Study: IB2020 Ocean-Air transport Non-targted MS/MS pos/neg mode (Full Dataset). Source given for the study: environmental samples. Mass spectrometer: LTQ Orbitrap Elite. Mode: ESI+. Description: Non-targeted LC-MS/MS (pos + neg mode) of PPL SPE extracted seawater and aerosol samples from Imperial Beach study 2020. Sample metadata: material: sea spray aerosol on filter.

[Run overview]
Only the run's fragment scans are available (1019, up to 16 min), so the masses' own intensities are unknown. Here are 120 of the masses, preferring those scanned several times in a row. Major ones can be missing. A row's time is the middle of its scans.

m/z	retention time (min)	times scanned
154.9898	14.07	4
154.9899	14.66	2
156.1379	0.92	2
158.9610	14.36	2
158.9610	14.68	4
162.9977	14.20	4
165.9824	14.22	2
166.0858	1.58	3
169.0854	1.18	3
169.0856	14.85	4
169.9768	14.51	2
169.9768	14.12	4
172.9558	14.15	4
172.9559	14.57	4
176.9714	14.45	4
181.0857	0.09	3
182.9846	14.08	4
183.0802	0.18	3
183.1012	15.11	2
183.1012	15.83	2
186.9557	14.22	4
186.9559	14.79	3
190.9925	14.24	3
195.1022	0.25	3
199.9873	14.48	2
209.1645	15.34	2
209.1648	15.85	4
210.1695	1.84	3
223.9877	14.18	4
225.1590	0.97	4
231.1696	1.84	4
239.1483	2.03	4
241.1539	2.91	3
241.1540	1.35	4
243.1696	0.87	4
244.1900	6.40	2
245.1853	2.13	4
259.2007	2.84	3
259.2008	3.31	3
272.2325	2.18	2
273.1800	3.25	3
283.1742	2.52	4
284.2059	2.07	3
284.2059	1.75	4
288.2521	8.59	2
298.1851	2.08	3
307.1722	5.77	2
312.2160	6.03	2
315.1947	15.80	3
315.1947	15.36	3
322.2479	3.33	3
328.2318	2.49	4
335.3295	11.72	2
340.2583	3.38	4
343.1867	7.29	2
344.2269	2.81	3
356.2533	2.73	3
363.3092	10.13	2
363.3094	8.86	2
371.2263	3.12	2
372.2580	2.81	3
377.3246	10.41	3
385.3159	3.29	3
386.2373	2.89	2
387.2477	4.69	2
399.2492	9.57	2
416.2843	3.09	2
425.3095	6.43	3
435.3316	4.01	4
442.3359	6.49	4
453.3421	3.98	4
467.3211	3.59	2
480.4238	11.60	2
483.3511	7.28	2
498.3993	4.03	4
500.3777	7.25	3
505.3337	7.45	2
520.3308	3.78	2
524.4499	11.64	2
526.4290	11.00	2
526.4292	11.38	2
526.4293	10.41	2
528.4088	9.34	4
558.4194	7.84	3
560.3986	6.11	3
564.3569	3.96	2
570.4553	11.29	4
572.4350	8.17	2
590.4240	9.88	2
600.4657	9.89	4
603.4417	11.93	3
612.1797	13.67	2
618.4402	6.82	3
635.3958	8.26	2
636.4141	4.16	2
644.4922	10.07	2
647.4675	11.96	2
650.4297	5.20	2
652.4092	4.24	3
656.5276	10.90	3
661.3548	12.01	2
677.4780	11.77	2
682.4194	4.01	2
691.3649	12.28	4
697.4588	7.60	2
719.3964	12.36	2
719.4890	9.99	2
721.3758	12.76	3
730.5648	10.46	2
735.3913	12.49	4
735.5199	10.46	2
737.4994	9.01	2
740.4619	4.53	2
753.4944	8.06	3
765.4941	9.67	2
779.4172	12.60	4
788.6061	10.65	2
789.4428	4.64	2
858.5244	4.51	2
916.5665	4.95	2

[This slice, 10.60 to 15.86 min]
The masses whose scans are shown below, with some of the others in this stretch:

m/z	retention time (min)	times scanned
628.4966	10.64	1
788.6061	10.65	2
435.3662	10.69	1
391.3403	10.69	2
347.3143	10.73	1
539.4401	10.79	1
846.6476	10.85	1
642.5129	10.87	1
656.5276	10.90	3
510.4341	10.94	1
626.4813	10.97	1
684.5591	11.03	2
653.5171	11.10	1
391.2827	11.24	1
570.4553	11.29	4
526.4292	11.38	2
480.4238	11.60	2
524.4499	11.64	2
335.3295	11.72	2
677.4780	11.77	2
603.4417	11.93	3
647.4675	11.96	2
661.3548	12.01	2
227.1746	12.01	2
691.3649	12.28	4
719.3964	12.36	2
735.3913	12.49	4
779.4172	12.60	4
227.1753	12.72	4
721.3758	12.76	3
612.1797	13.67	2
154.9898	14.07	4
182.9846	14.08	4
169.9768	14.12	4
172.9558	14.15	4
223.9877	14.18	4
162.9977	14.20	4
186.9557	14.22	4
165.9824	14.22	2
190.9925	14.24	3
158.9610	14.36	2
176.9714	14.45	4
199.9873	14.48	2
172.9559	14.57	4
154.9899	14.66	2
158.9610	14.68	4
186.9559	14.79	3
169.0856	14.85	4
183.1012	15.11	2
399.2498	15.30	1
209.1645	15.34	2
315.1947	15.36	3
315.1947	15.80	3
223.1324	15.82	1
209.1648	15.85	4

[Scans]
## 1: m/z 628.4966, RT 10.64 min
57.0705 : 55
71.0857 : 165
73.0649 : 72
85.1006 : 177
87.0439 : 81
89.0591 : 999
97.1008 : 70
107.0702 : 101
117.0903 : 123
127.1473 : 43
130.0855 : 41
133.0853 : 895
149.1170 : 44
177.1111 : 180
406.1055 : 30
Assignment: C32H70NO10+; most likely C32H66O10 as [M+NH4]+. No structure assigned. Confidence 0.95. Likely class: Organooxygen compounds.
Peaks:
177.1111 C8H17O4+
149.1170 C7H17O3+
133.0853 C6H13O3+
127.1473 C9H19+
117.0903 C6H13O2+
107.0702 C4H11O3+
97.1008 C7H13+
89.0591 C4H9O2+
87.0439 C4H7O2+
85.1006 C6H13+
73.0649 C4H9O+
71.0857 C5H11+
57.0705 C4H9+

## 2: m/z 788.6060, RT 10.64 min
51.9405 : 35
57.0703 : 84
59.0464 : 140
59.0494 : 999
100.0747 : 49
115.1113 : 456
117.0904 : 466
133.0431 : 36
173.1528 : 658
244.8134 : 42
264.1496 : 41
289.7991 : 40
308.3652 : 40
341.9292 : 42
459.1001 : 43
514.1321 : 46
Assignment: C40H86NO13+; most likely C40H82O13 as [M+NH4]+. No structure assigned. Confidence 0.80. Likely class: Organooxygen compounds.
Chance of each structure for C40H82O13 [M+NH4]+:
CCCCOCC(C)OCC(C)OCC(C)OCC(C)OCC(C)OCC(C)OCC(C)OCC(C)OCC(C)OCC(C)OCC(C)OCC(C)O, p=0.34
CCCCOC(C)COC(C)COC(C)COC(C)COC(C)COC(C)COC(C)COC(C)COC(C)COC(C)COC(C)COC(C)CO, p=0.30
other, p=0.36
Peaks:
173.1528 C10H21O2+
117.0904 C6H13O2+
115.1113 C7H15O+
59.0494 C3H7O+
57.0703 C4H9+

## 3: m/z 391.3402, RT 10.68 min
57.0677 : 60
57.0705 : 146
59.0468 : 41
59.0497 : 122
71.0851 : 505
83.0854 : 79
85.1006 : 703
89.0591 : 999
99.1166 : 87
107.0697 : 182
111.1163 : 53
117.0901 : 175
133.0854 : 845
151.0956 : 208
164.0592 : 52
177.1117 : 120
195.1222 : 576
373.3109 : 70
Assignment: Tentatively 2-[2-[2-(2-tetradecoxyethoxy)ethoxy]ethoxy]ethanol, CCCCCCCCCCCCCCOCCOCCOCCOCCO or a related isomer (C22H46O5, [M+H]+). Confidence 0.62. Likely class: Organooxygen compounds.
Peaks:
195.1222 C8H19O5+ loss of C14H28
151.0956 C6H15O4+
117.0901 C6H13O2+
111.1163 C8H15+
107.0697 C4H11O3+
99.1166 C7H15+
85.1006 C6H13+
83.0854 C6H11+
71.0851 C5H11+
59.0497 C3H7O+
57.0705 C4H9+

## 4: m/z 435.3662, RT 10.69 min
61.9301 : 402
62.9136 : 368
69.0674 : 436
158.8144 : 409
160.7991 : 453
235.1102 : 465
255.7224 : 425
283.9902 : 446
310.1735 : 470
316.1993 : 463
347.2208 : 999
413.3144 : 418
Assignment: The ion is C24H51O6+. This scan alone may not settle the call.

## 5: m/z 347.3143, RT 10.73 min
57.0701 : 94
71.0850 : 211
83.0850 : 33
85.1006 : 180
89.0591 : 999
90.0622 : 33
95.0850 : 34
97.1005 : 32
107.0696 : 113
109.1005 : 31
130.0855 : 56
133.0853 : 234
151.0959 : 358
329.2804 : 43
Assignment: Likely 2-[2-(2-tetradecoxyethoxy)ethoxy]ethanol, CCCCCCCCCCCCCCOCCOCCOCCO or a close isomer (C20H42O4, [M+H]+). Confidence 0.70. Likely class: Organooxygen compounds.
Peaks:
151.0959 C6H15O4+ loss of C14H28
107.0696 C4H11O3+
85.1006 C6H13+
71.0850 C5H11+
57.0701 C4H9+

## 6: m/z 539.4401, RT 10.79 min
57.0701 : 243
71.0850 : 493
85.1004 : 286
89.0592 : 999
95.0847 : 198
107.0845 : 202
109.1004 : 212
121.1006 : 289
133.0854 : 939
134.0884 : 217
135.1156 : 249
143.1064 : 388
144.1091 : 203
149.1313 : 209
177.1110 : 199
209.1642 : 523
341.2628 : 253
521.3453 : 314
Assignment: Fragments with one fitting formula: 143.1064 C8H15O2+, 133.0854 C6H13O3+, 121.1006 C9H13+, 109.1004 C8H13+, 95.0847 C7H11+, 89.0592 C4H9O2+, 85.1004 C6H13+, 71.0850 C5H11+. Often a marker: 133.0854 (polyethylene glycol unit), 89.0592 (polyethylene glycol unit); isomers are possible.

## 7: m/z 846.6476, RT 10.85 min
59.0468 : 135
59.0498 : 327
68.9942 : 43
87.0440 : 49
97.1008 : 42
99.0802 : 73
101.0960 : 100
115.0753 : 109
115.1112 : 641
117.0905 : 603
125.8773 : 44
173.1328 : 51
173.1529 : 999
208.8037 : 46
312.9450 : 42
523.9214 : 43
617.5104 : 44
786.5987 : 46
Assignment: C43H92NO14+; most likely C43H88O14 as [M+NH4]+. No structure assigned. Confidence 0.79. Likely class: Organooxygen compounds.
Chance of each structure for C43H88O14 [M+NH4]+:
CCCCOCC(C)OCC(C)OCC(C)OCC(C)OCC(C)OCC(C)OCC(C)OCC(C)OCC(C)OCC(C)OCC(C)OCC(C)OCC(C)O (in silico), p=0.17
CCCCOC(C)COC(C)COC(C)COC(C)COC(C)COC(C)COC(C)COC(C)COC(C)COC(C)COC(C)COC(C)COC(C)CO, p=0.09
other, p=0.74
Peaks:
173.1529 C10H21O2+
117.0905 C6H13O2+
115.1112 C7H15O+
115.0753 C6H11O2+
101.0960 C6H13O+
99.0802 C6H11O+
97.1008 C7H13+
87.0440 C4H7O2+
59.0498 C3H7O+

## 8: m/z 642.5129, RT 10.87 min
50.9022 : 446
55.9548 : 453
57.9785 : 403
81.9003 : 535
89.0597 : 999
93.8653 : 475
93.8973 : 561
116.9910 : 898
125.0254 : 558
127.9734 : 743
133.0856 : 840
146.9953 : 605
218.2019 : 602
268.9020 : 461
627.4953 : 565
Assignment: Ion formula probably C33H72NO10+.

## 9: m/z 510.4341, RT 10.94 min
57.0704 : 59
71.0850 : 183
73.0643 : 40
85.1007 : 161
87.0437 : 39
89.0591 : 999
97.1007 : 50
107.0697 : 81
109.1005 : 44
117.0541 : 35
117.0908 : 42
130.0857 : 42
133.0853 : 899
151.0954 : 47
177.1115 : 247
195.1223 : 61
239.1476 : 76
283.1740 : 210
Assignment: Tentatively CCCCCCCCCCCCCCCOCCOCCOCCOCCOCCOCCO or a related isomer (C27H56O7, [M+NH4]+). Confidence 0.62. Likely class: Organooxygen compounds.
Peaks:
283.1740 C12H27O7+
239.1476 C10H23O6+
195.1223 C8H19O5+
151.0954 C6H15O4+
117.0908 C6H13O2+
109.1005 C8H13+
107.0697 C4H11O3+
97.1007 C7H13+
85.1007 C6H13+
73.0643 C4H9O+
71.0850 C5H11+
57.0704 C4H9+

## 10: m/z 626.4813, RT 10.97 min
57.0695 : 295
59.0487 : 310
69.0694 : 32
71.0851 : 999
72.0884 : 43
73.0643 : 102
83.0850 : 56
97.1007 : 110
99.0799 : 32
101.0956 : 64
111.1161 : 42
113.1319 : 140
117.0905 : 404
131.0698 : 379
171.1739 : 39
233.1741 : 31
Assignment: C32H68NO10+; most likely C32H64O10 as [M+NH4]+. No structure assigned. Confidence 0.75.
Peaks:
131.0698 C6H11O3+
117.0905 C6H13O2+
113.1319 C8H17+
111.1161 C8H15+
101.0956 C6H13O+
97.1007 C7H13+
83.0850 C6H11+
73.0643 C4H9O+
71.0851 C5H11+
59.0487 C3H7O+
57.0695 C4H9+

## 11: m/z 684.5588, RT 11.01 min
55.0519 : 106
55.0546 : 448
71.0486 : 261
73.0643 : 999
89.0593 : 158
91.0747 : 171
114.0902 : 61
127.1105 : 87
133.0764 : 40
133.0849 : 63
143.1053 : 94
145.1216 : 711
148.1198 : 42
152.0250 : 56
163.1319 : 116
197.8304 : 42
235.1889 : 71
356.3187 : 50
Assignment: Ion formula probably C36H78NO10+. Confidence 0.64. Likely class: Organooxygen compounds.
Chance of each structure for C36H74O10 [M+NH4]+:
OCCCCOCCCCOCCCCOCCCCOCCCCOCCCCOCCCCOCCCCOCCCCO, p=0.26
other, p=0.74
Peaks:
235.1889 C12H27O4+
163.1319 C8H19O3+
145.1216 C8H17O2+
143.1053 C8H15O2+
127.1105 C8H15O+
91.0747 C4H11O2+
73.0643 C4H9O+
71.0486 C4H7O+
55.0546 C4H7+

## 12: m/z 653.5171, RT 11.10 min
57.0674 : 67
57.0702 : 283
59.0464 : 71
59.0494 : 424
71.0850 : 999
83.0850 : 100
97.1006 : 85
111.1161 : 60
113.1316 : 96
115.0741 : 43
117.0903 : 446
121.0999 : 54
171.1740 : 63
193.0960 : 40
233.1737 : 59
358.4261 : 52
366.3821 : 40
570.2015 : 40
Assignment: C35H73O10+; most likely C35H72O10 as [M+H]+. No structure assigned. Confidence 0.83. Likely class: Organooxygen compounds.
Chance of each structure for C35H72O10 [M+H]+:
CCCCCCCCOCC(C)OCC(C)OCC(C)OCC(C)OCC(C)OCC(C)OCC(C)OCC(C)OCC(C)O (in silico), p=0.16
CCCCCCCCCCCCOCCOCCOCCOCCOC(C)COC(C)COC(C)COC(C)COC(C)CO, p=0.04
CC(C)COCC(C)OCC(C)OCC(C)OCC(C)OCC(C)OCC(C)OCC(C)OCC(C)OCC(C)OCC(C)C, p=0.03
other, p=0.77
Peaks:
233.1737 C12H25O4+
171.1740 C11H23O+
121.0999 C9H13+
117.0903 C6H13O2+
115.0741 C6H11O2+
113.1316 C8H17+
111.1161 C8H15+
97.1006 C7H13+
83.0850 C6H11+
71.0850 C5H11+
59.0494 C3H7O+
57.0702 C4H9+

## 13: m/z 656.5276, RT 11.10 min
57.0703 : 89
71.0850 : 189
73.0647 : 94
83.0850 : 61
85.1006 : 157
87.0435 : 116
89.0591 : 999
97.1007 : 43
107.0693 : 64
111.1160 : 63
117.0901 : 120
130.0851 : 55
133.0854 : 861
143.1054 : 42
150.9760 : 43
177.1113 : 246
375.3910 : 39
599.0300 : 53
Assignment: Tentatively CCCCCCCCCCCCCCCCOCCOCCOCCOCCOCCOCCOCCOCCOCCO or a related isomer (C34H70O10, [M+NH4]+). Confidence 0.69. Likely class: Organooxygen compounds.
Peaks:
143.1054 C8H15O2+
117.0901 C6H13O2+
111.1160 C8H15+
107.0693 C4H11O3+
97.1007 C7H13+
87.0435 C4H7O2+
85.1006 C6H13+
83.0850 C6H11+
73.0647 C4H9O+
71.0850 C5H11+
57.0703 C4H9+

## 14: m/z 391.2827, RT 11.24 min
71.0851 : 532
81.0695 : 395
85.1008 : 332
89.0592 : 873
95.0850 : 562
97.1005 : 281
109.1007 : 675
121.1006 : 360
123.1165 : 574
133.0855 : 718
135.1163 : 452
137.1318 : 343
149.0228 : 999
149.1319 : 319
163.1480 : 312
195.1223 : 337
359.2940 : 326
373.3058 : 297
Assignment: C24H39O4+; most likely C24H38O4 as [M+H]+. No structure assigned. Confidence 0.88.
Peaks:
163.1480 C12H19+
149.1319 C11H17+
149.0228 C8H5O3+
137.1318 C10H17+
135.1163 C10H15+
123.1165 C9H15+
121.1006 C9H13+
109.1007 C8H13+
97.1005 C7H13+
95.0850 C7H11+
85.1008 C6H13+
81.0695 C6H9+
71.0851 C5H11+

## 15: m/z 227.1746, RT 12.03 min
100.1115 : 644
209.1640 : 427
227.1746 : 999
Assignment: [M+H]+ of C12H22N2O2; best candidate, uncertain: 1,8-diazacyclotetradecane-2,7-dione, O=C1CCCCC(=O)NCCCCCCN1. Confidence 0.65.
Chance of each structure for C12H22N2O2 [M+H]+:
1,8-diazacyclotetradecane-2,7-dione, O=C1CCCCC(=O)NCCCCCCN1, p=0.65
other, p=0.35
Peaks:
227.1746 C12H23N2O2+ (precursor)
209.1640 C12H21N2O+ loss of H2O
100.1115 C6H14N+ loss of C6H9NO2

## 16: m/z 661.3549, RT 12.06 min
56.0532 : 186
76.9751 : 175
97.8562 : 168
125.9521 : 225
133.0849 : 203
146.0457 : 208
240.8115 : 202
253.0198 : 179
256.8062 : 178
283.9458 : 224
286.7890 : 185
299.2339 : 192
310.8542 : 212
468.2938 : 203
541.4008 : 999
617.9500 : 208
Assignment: Fragments with one fitting formula: 146.0457 C6H4N5+, 133.0849 C6H13O3+. Often a marker: 133.0849 (polyethylene glycol unit); isomers are possible.

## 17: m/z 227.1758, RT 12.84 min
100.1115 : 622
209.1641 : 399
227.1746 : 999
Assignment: Precursor loses H2O to 209.1641. Fragments with one fitting formula: 100.1115 C6H14N+.

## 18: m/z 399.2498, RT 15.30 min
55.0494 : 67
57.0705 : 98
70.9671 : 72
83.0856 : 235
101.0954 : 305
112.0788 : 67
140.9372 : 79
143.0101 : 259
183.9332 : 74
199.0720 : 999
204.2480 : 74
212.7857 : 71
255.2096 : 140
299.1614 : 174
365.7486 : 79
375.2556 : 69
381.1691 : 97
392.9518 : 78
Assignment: [M+H]+ of C18H39O7P; best candidate, uncertain: Tri(butoxyethyl)phosphate, CCCCOCCOP(=O)(OCCOCCCC)OCCOCCCC. Confidence 0.58. Likely class: Organic phosphoric acids and derivatives.
Chance of each structure for C18H39O7P [M+H]+:
Tri(butoxyethyl)phosphate, CCCCOCCOP(=O)(OCCOCCCC)OCCOCCCC, p=0.58
other, p=0.42
Peaks:
299.1614 C12H28O6P+ loss of C6H12O
199.0720 C6H16O5P+
143.0101 C2H8O5P+
101.0954 C6H13O+
83.0856 C6H11+
57.0705 C4H9+

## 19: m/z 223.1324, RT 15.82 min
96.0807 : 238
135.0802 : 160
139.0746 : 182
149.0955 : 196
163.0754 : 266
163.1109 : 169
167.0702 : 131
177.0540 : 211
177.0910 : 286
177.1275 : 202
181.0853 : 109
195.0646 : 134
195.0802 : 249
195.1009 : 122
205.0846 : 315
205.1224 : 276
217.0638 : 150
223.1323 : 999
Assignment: Ion formula probably C13H19O3+.

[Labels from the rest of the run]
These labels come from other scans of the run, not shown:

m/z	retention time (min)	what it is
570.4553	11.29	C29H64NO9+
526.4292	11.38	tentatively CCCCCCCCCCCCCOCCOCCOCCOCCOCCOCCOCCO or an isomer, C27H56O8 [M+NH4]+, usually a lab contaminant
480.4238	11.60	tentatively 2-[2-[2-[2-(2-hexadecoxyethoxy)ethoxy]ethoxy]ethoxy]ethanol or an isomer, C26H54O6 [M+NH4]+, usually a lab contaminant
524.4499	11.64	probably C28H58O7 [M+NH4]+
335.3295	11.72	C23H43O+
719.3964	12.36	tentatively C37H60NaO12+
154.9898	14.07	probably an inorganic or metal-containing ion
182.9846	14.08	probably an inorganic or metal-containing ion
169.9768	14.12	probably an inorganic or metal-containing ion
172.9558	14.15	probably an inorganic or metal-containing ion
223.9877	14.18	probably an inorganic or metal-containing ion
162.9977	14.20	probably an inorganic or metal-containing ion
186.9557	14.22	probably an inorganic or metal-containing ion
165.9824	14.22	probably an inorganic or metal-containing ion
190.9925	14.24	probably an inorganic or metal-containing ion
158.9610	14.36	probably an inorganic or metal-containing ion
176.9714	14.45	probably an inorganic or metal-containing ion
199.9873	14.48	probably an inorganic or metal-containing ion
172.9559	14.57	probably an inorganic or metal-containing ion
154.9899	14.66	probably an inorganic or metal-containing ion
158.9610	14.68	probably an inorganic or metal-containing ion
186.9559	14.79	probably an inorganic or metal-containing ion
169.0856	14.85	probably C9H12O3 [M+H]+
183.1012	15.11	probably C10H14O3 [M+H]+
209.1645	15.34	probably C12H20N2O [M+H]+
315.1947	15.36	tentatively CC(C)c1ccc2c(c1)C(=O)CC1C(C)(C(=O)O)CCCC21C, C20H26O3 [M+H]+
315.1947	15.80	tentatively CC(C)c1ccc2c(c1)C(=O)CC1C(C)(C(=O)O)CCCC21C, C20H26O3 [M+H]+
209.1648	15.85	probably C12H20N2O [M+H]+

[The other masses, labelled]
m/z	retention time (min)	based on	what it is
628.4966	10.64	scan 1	probably C32H66O10 [M+NH4]+
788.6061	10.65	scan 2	probably C40H82O13 [M+NH4]+
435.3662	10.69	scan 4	probably C24H51O6+
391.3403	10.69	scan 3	tentatively 2-[2-[2-(2-tetradecoxyethoxy)ethoxy]ethoxy]ethanol or an isomer, C22H46O5 [M+H]+, usually a lab contaminant
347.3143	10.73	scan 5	likely 2-[2-(2-tetradecoxyethoxy)ethoxy]ethanol or an isomer, C20H42O4 [M+H]+, usually a lab contaminant
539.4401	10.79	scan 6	unknown
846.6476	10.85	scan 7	probably C43H88O14 [M+NH4]+
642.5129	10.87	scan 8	tentatively C33H72NO10+
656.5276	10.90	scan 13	tentatively CCCCCCCCCCCCCCCCOCCOCCOCCOCCOCCOCCOCCOCCOCCO or an isomer, C34H70O10 [M+NH4]+, usually a lab contaminant
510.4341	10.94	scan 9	tentatively CCCCCCCCCCCCCCCOCCOCCOCCOCCOCCOCCO or an isomer, C27H56O7 [M+NH4]+, usually a lab contaminant
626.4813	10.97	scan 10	probably C32H64O10 [M+NH4]+
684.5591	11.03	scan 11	tentatively C36H78NO10+
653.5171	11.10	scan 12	probably C35H72O10 [M+H]+
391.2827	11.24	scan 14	probably C24H38O4 [M+H]+
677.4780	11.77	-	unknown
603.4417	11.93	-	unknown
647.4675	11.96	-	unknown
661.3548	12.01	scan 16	unknown
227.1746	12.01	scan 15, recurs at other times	tentatively 1,8-diazacyclotetradecane-2,7-dione, C12H22N2O2 [M+H]+, usually a lab contaminant (perhaps background, or a peak's tail)
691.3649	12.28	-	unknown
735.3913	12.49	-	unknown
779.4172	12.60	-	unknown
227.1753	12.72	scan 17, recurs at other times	unknown (perhaps background, or a peak's tail)
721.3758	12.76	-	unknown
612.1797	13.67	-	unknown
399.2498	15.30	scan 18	tentatively Tri(butoxyethyl)phosphate, C18H39O7P [M+H]+, usually a lab contaminant
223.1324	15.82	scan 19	tentatively C13H19O3+